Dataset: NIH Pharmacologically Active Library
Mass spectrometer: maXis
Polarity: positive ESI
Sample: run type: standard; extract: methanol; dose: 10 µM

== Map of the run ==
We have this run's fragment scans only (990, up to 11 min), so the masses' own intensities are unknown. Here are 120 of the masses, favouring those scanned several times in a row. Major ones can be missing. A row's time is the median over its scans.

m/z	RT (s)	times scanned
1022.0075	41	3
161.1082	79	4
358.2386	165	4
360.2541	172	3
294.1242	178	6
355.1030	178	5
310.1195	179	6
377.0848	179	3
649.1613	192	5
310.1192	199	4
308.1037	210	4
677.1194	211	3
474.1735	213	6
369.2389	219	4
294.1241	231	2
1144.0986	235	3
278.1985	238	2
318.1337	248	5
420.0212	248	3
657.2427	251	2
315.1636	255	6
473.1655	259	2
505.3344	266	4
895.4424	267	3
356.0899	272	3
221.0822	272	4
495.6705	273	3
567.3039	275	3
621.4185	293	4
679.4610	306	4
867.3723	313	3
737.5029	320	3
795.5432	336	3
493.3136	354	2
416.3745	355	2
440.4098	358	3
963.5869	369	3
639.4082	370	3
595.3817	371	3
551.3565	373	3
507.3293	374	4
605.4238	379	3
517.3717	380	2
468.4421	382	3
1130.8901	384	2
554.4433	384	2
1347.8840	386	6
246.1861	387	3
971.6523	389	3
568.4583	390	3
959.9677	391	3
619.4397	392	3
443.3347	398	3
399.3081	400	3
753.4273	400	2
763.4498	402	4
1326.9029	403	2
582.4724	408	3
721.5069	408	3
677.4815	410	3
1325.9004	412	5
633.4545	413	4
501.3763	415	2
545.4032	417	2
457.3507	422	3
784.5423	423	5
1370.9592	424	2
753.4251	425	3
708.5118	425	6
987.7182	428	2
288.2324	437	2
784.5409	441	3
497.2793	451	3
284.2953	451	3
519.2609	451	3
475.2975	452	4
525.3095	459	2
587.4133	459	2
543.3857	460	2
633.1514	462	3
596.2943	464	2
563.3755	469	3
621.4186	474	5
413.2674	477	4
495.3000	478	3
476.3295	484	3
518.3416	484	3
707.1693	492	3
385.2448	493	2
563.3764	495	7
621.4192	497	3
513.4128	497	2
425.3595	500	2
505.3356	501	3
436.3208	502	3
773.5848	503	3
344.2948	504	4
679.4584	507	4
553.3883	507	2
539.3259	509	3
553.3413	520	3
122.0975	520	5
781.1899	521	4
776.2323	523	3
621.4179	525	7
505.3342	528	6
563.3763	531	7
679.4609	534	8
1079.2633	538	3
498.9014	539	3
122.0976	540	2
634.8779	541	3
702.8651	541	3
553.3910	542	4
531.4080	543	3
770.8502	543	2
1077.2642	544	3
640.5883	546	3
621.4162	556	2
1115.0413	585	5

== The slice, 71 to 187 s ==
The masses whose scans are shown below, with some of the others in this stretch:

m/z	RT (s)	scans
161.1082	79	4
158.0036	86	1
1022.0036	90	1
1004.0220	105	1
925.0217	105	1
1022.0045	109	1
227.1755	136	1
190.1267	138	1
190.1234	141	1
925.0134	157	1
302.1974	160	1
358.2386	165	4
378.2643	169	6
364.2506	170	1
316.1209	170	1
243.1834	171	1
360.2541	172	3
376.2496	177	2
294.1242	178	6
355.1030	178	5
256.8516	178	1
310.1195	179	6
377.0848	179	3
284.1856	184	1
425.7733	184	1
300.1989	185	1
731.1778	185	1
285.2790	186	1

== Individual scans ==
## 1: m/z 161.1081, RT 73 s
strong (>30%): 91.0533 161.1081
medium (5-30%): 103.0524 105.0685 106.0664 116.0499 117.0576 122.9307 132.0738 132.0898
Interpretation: [M+H]+ of C10H12N2; best candidate, uncertain: tolazoline, c1ccc(CC2=NCCN2)cc1.
Peak assignments:
- 91.0533 = C7H7+ (loss of C3H6N2)
- 103.0524 = C8H7+ (loss of C2H6N2)
- 105.0685 = C8H9+ (loss of C2H4N2)
- 106.0664 = C7H8N+ (loss of C3H5N)
- 116.0499 = C8H6N+ (loss of C2H7N)
- 161.1081 = precursor
Ranked candidates for C10H12N2 [M+H]+:
- tolazoline, c1ccc(CC2=NCCN2)cc1 0.66
- other 0.34

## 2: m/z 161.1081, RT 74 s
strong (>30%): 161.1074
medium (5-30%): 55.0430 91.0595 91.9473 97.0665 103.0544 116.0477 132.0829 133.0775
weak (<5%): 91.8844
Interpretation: [M+H]+ of C10H12N2; best candidate, uncertain: tolazoline, c1ccc(CC2=NCCN2)cc1. This scan alone may not settle the call.
Peak assignments:
- 103.0544 = C8H7+ (loss of C2H6N2)
- 116.0477 = C8H6N+ (loss of C2H7N)
- 133.0775 = C8H9N2+ (loss of C2H4)
- 161.1074 = precursor
Ranked candidates for C10H12N2 [M+H]+:
- tolazoline, c1ccc(CC2=NCCN2)cc1 0.61
- other 0.39

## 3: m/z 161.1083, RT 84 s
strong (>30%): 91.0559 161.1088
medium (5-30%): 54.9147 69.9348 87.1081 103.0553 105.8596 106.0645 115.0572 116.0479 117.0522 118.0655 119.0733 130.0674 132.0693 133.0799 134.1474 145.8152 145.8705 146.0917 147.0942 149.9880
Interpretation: Ion formula C10H13N2+; adduct and structure open. This scan alone may not settle the call.

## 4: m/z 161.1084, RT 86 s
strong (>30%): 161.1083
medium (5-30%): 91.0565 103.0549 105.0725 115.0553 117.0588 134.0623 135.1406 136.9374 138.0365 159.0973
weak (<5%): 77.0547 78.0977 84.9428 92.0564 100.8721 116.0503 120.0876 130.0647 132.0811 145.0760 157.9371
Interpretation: Tentative composition C10H13N2+.

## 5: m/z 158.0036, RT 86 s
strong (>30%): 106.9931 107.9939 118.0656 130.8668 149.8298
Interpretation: Tentative composition C2H9NO3PS+. Much of the strong signal is not assigned to this ion.

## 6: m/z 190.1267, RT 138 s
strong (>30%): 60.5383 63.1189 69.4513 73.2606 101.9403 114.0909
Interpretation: Tentative composition C9H20NOS+. This scan alone may not settle the call. Much of the strong signal is not assigned to this ion.

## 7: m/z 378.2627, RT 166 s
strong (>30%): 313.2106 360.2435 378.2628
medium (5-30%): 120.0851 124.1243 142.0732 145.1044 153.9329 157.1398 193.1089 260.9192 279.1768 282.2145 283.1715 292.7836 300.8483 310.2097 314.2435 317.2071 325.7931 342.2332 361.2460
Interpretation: Tentative composition C22H36NO4+. This scan alone may not settle the call. Much of the strong signal is not assigned to this ion.

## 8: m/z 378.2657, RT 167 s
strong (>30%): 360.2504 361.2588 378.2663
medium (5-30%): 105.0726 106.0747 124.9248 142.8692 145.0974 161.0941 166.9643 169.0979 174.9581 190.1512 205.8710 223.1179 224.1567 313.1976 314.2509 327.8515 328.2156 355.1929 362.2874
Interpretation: Tentative composition C22H36NO4+.

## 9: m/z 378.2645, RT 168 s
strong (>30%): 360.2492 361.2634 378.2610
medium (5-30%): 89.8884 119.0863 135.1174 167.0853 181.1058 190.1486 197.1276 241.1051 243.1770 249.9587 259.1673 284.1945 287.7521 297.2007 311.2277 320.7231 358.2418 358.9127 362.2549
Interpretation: Tentative composition C22H36NO4+. Much of the strong signal is not assigned to this ion.

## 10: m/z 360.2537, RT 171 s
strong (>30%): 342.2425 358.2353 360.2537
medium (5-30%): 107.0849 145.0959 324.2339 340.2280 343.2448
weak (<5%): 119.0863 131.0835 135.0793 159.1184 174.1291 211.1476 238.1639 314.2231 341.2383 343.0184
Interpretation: C22H34NO3+; most likely C22H33NO3 as [M+H]+. No structure assigned.
Peak assignments:
- 107.0849 = C8H11+
- 131.0835 = C10H11+
- 324.2339 = C22H30NO+ (loss of 2 H2O)
- 342.2425 = C22H32NO2+ (loss of H2O)
- 360.2537 = precursor
Ranked candidates for C22H33NO3 [M+H]+:
- Napelline, C=C1C2CC3(C1O)C1CC4C5(C)CCC(O)C4(C1N(CC)C5)C3CC2O 0.24
- C=C1C2CCC3(C1O)C1CC4C5(CO)CCC(O)C4(C1N(CC)C5)C3C2 0.06
- other 0.70

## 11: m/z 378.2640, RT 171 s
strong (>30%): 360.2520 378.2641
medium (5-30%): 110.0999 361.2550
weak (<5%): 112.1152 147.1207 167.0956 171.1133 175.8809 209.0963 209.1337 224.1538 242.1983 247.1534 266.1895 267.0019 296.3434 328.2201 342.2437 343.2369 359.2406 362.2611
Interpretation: Tentative composition C22H36NO4+.
Peak assignments:
- 266.1895 = C19H24N+
- 342.2437 = C22H32NO2+ (loss of 2 H2O)
- 360.2520 = C22H34NO3+ (loss of H2O)
- 378.2641 = precursor

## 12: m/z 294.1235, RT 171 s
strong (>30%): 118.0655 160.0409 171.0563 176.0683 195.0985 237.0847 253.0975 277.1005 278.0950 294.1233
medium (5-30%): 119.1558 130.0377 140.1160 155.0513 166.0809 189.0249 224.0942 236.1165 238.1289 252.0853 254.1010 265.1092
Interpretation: Ion formula C17H16N3O2+; adduct and structure open.

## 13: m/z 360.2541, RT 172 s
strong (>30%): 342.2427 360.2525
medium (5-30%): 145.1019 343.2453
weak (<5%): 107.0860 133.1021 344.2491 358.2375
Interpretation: C22H34NO3+; most likely C22H33NO3 as [M+H]+. No structure assigned.
Peak assignments:
- 107.0860 = C8H11+
- 133.1021 = C10H13+
- 145.1019 = C11H13+
- 342.2427 = C22H32NO2+ (loss of H2O)
- 360.2525 = precursor
Ranked candidates for C22H33NO3 [M+H]+:
- Napelline, C=C1C2CC3(C1O)C1CC4C5(C)CCC(O)C4(C1N(CC)C5)C3CC2O 0.25
- other 0.75

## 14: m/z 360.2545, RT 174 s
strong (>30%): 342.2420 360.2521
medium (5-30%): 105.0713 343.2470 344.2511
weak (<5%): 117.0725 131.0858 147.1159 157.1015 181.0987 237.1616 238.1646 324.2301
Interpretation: C22H34NO3+; most likely C22H33NO3 as [M+H]+. No structure assigned.
Peak assignments:
- 105.0713 = C8H9+
- 157.1015 = C12H13+
- 181.0987 = C14H13+
- 342.2420 = C22H32NO2+ (loss of H2O)
- 360.2521 = precursor
Ranked candidates for C22H33NO3 [M+H]+:
- Napelline, C=C1C2CC3(C1O)C1CC4C5(C)CCC(O)C4(C1N(CC)C5)C3CC2O 0.25
- other 0.75

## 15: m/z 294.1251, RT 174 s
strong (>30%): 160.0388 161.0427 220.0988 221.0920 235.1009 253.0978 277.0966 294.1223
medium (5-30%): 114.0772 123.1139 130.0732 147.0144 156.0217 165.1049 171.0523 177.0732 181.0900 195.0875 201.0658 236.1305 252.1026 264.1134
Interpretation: Ion formula C17H16N3O2+; adduct and structure open.
Peak assignments:
- 160.0388 = C9H6NO2+ (loss of C8H10N2)
- 201.0658 = C11H9N2O2+ (loss of C6H7N)
- 252.1026 = C16H14NO2+ (loss of CH2N2)
- 253.0978 = C15H13N2O2+ (loss of C2H3N)
- 264.1134 = C16H14N3O+ (loss of CH2O)
- 277.0966 = C17H13N2O2+ (loss of NH3)
- 294.1223 = precursor

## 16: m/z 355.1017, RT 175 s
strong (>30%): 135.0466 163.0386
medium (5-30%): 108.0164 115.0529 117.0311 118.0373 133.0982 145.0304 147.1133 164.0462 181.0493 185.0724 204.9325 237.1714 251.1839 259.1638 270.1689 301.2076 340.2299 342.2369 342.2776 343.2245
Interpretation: [M+H]+ of C16H18O9; a weak lead is Chlorogenic Acid, O=C(C=Cc1ccc(O)c(O)c1)OC1CC(O)(C(=O)O)CC(O)C1O or something close to it. Much of the strong signal is not assigned to this ion.

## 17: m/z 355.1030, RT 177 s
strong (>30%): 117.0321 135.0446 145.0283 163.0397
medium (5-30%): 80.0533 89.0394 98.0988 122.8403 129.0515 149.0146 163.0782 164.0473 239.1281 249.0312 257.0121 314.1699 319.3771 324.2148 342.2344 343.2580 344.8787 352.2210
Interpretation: Ion formula C16H19O9+; adduct and structure open.
Peak assignments:
- 89.0394 = C7H5+
- 117.0321 = C8H5O+
- 135.0446 = C8H7O2+
- 145.0283 = C9H5O2+
- 163.0397 = C9H7O3+ (loss of C7H12O6)
- 239.1281 = C13H19O4+ (loss of C3O5)

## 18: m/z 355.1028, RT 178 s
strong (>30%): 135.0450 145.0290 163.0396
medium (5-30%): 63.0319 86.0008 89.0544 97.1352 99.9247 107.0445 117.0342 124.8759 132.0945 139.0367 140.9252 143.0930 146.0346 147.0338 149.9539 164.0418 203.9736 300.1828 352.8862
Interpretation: C16H19O9+; most likely C16H18O9 as [M+H]+. No structure assigned.
Peak assignments:
- 117.0342 = C8H5O+
- 135.0450 = C8H7O2+
- 139.0367 = C7H7O3+
- 145.0290 = C9H5O2+
- 163.0396 = C9H7O3+ (loss of C7H12O6)
Ranked candidates for C16H18O9 [M+H]+:
- O=COC1(O)CC(O)C(O)C(OC(=O)C=Cc2ccc(O)c(O)c2)C1 0.05
- Chlorogenic Acid, O=C(C=Cc1ccc(O)c(O)c1)OC1CC(O)(C(=O)O)CC(O)C1O 0.04
- O=COC1(O)CC(O)C(OC(=O)C=Cc2ccc(O)c(O)c2)C(O)C1 0.03
- other 0.88

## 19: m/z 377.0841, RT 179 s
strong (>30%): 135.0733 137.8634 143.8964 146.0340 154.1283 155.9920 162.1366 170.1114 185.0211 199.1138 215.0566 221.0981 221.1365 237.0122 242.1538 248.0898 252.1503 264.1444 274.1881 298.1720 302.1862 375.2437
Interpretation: Appears at about the same time as scan 16, and the two masses fit one molecule, C16H18O9, as [M+H]+ there and [M+Na]+ here. That would make the ion C16H18NaO9+.

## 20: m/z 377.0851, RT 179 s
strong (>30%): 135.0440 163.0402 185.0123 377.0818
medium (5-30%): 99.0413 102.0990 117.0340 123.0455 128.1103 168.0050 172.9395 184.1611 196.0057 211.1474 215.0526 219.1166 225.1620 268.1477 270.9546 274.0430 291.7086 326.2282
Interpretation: Appears at about the same time as scan 16, and together they fit one molecule, C16H18O9, as [M+H]+ there and [M+Na]+ here. So this ion is probably C16H18NaO9+.

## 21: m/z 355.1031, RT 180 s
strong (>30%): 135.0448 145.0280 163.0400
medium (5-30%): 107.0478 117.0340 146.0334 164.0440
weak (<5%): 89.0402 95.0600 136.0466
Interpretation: [M+H]+ of C16H18O9, probably Chlorogenic Acid, O=C(C=Cc1ccc(O)c(O)c1)OC1CC(O)(C(=O)O)CC(O)C1O.
Peak assignments:
- 89.0402 = C7H5+
- 107.0478 = C7H7O+
- 117.0340 = C8H5O+
- 135.0448 = C8H7O2+ from *C=Cc1ccc(O)c(O)c1
- 145.0280 = C9H5O2+
- 163.0400 = C9H7O3+ caffeoyl acylium
Ranked candidates for C16H18O9 [M+H]+:
- Chlorogenic Acid, O=C(C=Cc1ccc(O)c(O)c1)OC1CC(O)(C(=O)O)CC(O)C1O 0.84
- Cryptochlorogenic acid, O=C(C=Cc1ccc(O)c(O)c1)OC1C(O)CC(O)(C(=O)O)CC1O 0.04
- other 0.12

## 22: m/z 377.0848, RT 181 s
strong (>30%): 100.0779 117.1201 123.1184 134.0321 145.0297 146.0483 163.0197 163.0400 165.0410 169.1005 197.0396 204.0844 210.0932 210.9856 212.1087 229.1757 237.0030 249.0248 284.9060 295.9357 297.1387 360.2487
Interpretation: Appears at about the same time as scan 21, and the two masses fit one molecule, C16H18O9, as [M+H]+ there and [M+Na]+ here. That would make the ion C16H18NaO9+.

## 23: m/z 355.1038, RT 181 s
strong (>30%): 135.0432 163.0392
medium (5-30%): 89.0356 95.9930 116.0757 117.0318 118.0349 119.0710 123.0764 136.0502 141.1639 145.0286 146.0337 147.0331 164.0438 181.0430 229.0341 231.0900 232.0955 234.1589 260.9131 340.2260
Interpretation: Ion formula C16H19O9+; adduct and structure open.
Peak assignments:
- 117.0318 = C8H5O+
- 119.0710 = C5H11O3+
- 135.0432 = C8H7O2+
- 145.0286 = C9H5O2+
- 163.0392 = C9H7O3+ (loss of C7H12O6)
- 229.0341 = C9H9O7+ (loss of C7H10O2)
Ranked candidates for C16H18O9 [M+H]+:
- Chlorogenic Acid, O=C(C=Cc1ccc(O)c(O)c1)OC1CC(O)(C(=O)O)CC(O)C1O 0.10
- O=C(C=Cc1ccc(O)c(O)c1)OC1CC(O)CC(O)(C(=O)O)C1O 0.07
- O=C(C=Cc1ccc(O)c(O)c1)OC1CC(O)C(C(=O)O)C(O)C1O 0.04
- Cryptochlorogenic acid, O=C(C=Cc1ccc(O)c(O)c1)OC1C(O)CC(O)(C(=O)O)CC1O 0.03
- other 0.76

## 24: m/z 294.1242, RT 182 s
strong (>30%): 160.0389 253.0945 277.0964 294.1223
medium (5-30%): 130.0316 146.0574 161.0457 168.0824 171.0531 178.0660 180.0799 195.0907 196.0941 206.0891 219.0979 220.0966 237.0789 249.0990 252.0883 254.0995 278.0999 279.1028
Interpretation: Ion formula C17H16N3O2+; adduct and structure open.
Peak assignments:
- 160.0389 = C9H6NO2+ (loss of C8H10N2)
- 171.0531 = C10H7N2O+ (loss of C7H9NO)
- 178.0660 = C13H8N+ (loss of C4H8N2O2)
- 180.0799 = C13H10N+ (loss of C4H6N2O2)
- 195.0907 = C13H11N2+ (loss of C4H5NO2)
- 249.0990 = C16H13N2O+ (loss of CH3NO)
- 253.0945 = C15H13N2O2+ (loss of C2H3N)
- 277.0964 = C17H13N2O2+ (loss of NH3)
- 294.1223 = precursor

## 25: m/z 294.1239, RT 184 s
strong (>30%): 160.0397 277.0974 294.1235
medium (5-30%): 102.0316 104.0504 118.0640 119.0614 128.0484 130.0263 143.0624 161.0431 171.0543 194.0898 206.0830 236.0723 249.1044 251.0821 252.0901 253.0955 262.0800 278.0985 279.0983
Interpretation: CC1=NN=C(c2ccc(N)cc2)c2cc3c(cc2C1)OCO3; C17H15N3O2, [M+H]+. No standard was run.
Peak assignments:
- 104.0504 = C7H6N+ (loss of C10H10N2O2)
- 118.0640 = C8H8N+ (loss of C9H8N2O2)
- 119.0614 = C7H7N2+ (loss of C10H9NO2)
- 128.0484 = C9H6N+ (loss of C8H10N2O2)
- 160.0397 = C9H6NO2+ (loss of C8H10N2)
- 171.0543 = C10H7N2O+ (loss of C7H9NO)
- 194.0898 = C9H12N3O2+ (loss of C8H4)
- 236.0723 = C15H10NO2+ (loss of C2H6N2)
- 249.1044 = C16H13N2O+ (loss of CH3NO)
- 251.0821 = C15H11N2O2+ (loss of C2H5N)
- 253.0955 = C15H13N2O2+ (loss of C2H3N)
- 277.0974 = C17H13N2O2+ (loss of NH3)
- 294.1235 = precursor
Ranked candidates for C17H15N3O2 [M+H]+:
- CC1=NN=C(c2ccc(N)cc2)c2cc3c(cc2C1)OCO3 0.94
- CC1=NN=C(c2ccccc2N)c2cc3c(cc2C1)OCO3 0.03
- other 0.03

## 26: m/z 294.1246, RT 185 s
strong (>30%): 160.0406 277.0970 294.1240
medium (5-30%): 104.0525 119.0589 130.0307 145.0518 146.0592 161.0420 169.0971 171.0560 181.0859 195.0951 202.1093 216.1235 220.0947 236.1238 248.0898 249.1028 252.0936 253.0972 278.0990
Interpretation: [M+H]+ of C17H15N3O2; best candidate, uncertain: CC1=NN=C(c2ccc(N)cc2)c2cc3c(cc2C1)OCO3.
Peak assignments:
- 119.0589 = C7H7N2+ (loss of C10H9NO2)
- 146.0592 = C9H8NO+ (loss of C8H8N2O)
- 160.0406 = C9H6NO2+ (loss of C8H10N2)
- 171.0560 = C10H7N2O+ (loss of C7H9NO)
- 249.1028 = C16H13N2O+ (loss of CH3NO)
- 253.0972 = C15H13N2O2+ (loss of C2H3N)
- 277.0970 = C17H13N2O2+ (loss of NH3)
- 294.1240 = precursor
Ranked candidates for C17H15N3O2 [M+H]+:
- CC1=NN=C(c2ccc(N)cc2)c2cc3c(cc2C1)OCO3 0.58
- CC1=NN=C(c2cccc(N)c2)c2cc3c(cc2C1)OCO3 0.03
- other 0.39

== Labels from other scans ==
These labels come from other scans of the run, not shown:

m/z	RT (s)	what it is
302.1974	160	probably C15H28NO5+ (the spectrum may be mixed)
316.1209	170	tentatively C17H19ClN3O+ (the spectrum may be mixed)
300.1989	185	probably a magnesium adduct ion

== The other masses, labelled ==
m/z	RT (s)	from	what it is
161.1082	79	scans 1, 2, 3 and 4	tentatively tolazoline, C10H12N2 [M+H]+
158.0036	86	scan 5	tentatively C2H9NO3PS+ (the spectrum may be mixed)
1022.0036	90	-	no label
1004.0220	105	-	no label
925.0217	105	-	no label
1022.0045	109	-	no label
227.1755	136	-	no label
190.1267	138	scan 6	tentatively C9H20NOS+ (the spectrum may be mixed)
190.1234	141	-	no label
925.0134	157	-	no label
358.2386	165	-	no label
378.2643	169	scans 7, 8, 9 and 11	tentatively C22H36NO4+ (the spectrum may be mixed)
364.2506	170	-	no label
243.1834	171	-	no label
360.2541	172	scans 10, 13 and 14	probably C22H33NO3 [M+H]+
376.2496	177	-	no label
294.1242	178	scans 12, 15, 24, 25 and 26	CC1=NN=C(c2ccc(N)cc2)c2cc3c(cc2C1)OCO3, C17H15N3O2 [M+H]+
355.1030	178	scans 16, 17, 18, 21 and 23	likely Chlorogenic Acid, C16H18O9 [M+H]+
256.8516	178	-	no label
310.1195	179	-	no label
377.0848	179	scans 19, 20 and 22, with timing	probably [M+Na]+ of the molecule that gives 355.1030 (likely Chlorogenic Acid)
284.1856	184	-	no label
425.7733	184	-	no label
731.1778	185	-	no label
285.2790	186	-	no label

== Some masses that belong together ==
- At 178 s, 2 masses probably come from one molecule, likely Chlorogenic Acid (C16H18O9): 355.1030 [M+H]+ and 377.0848 [M+Na]+.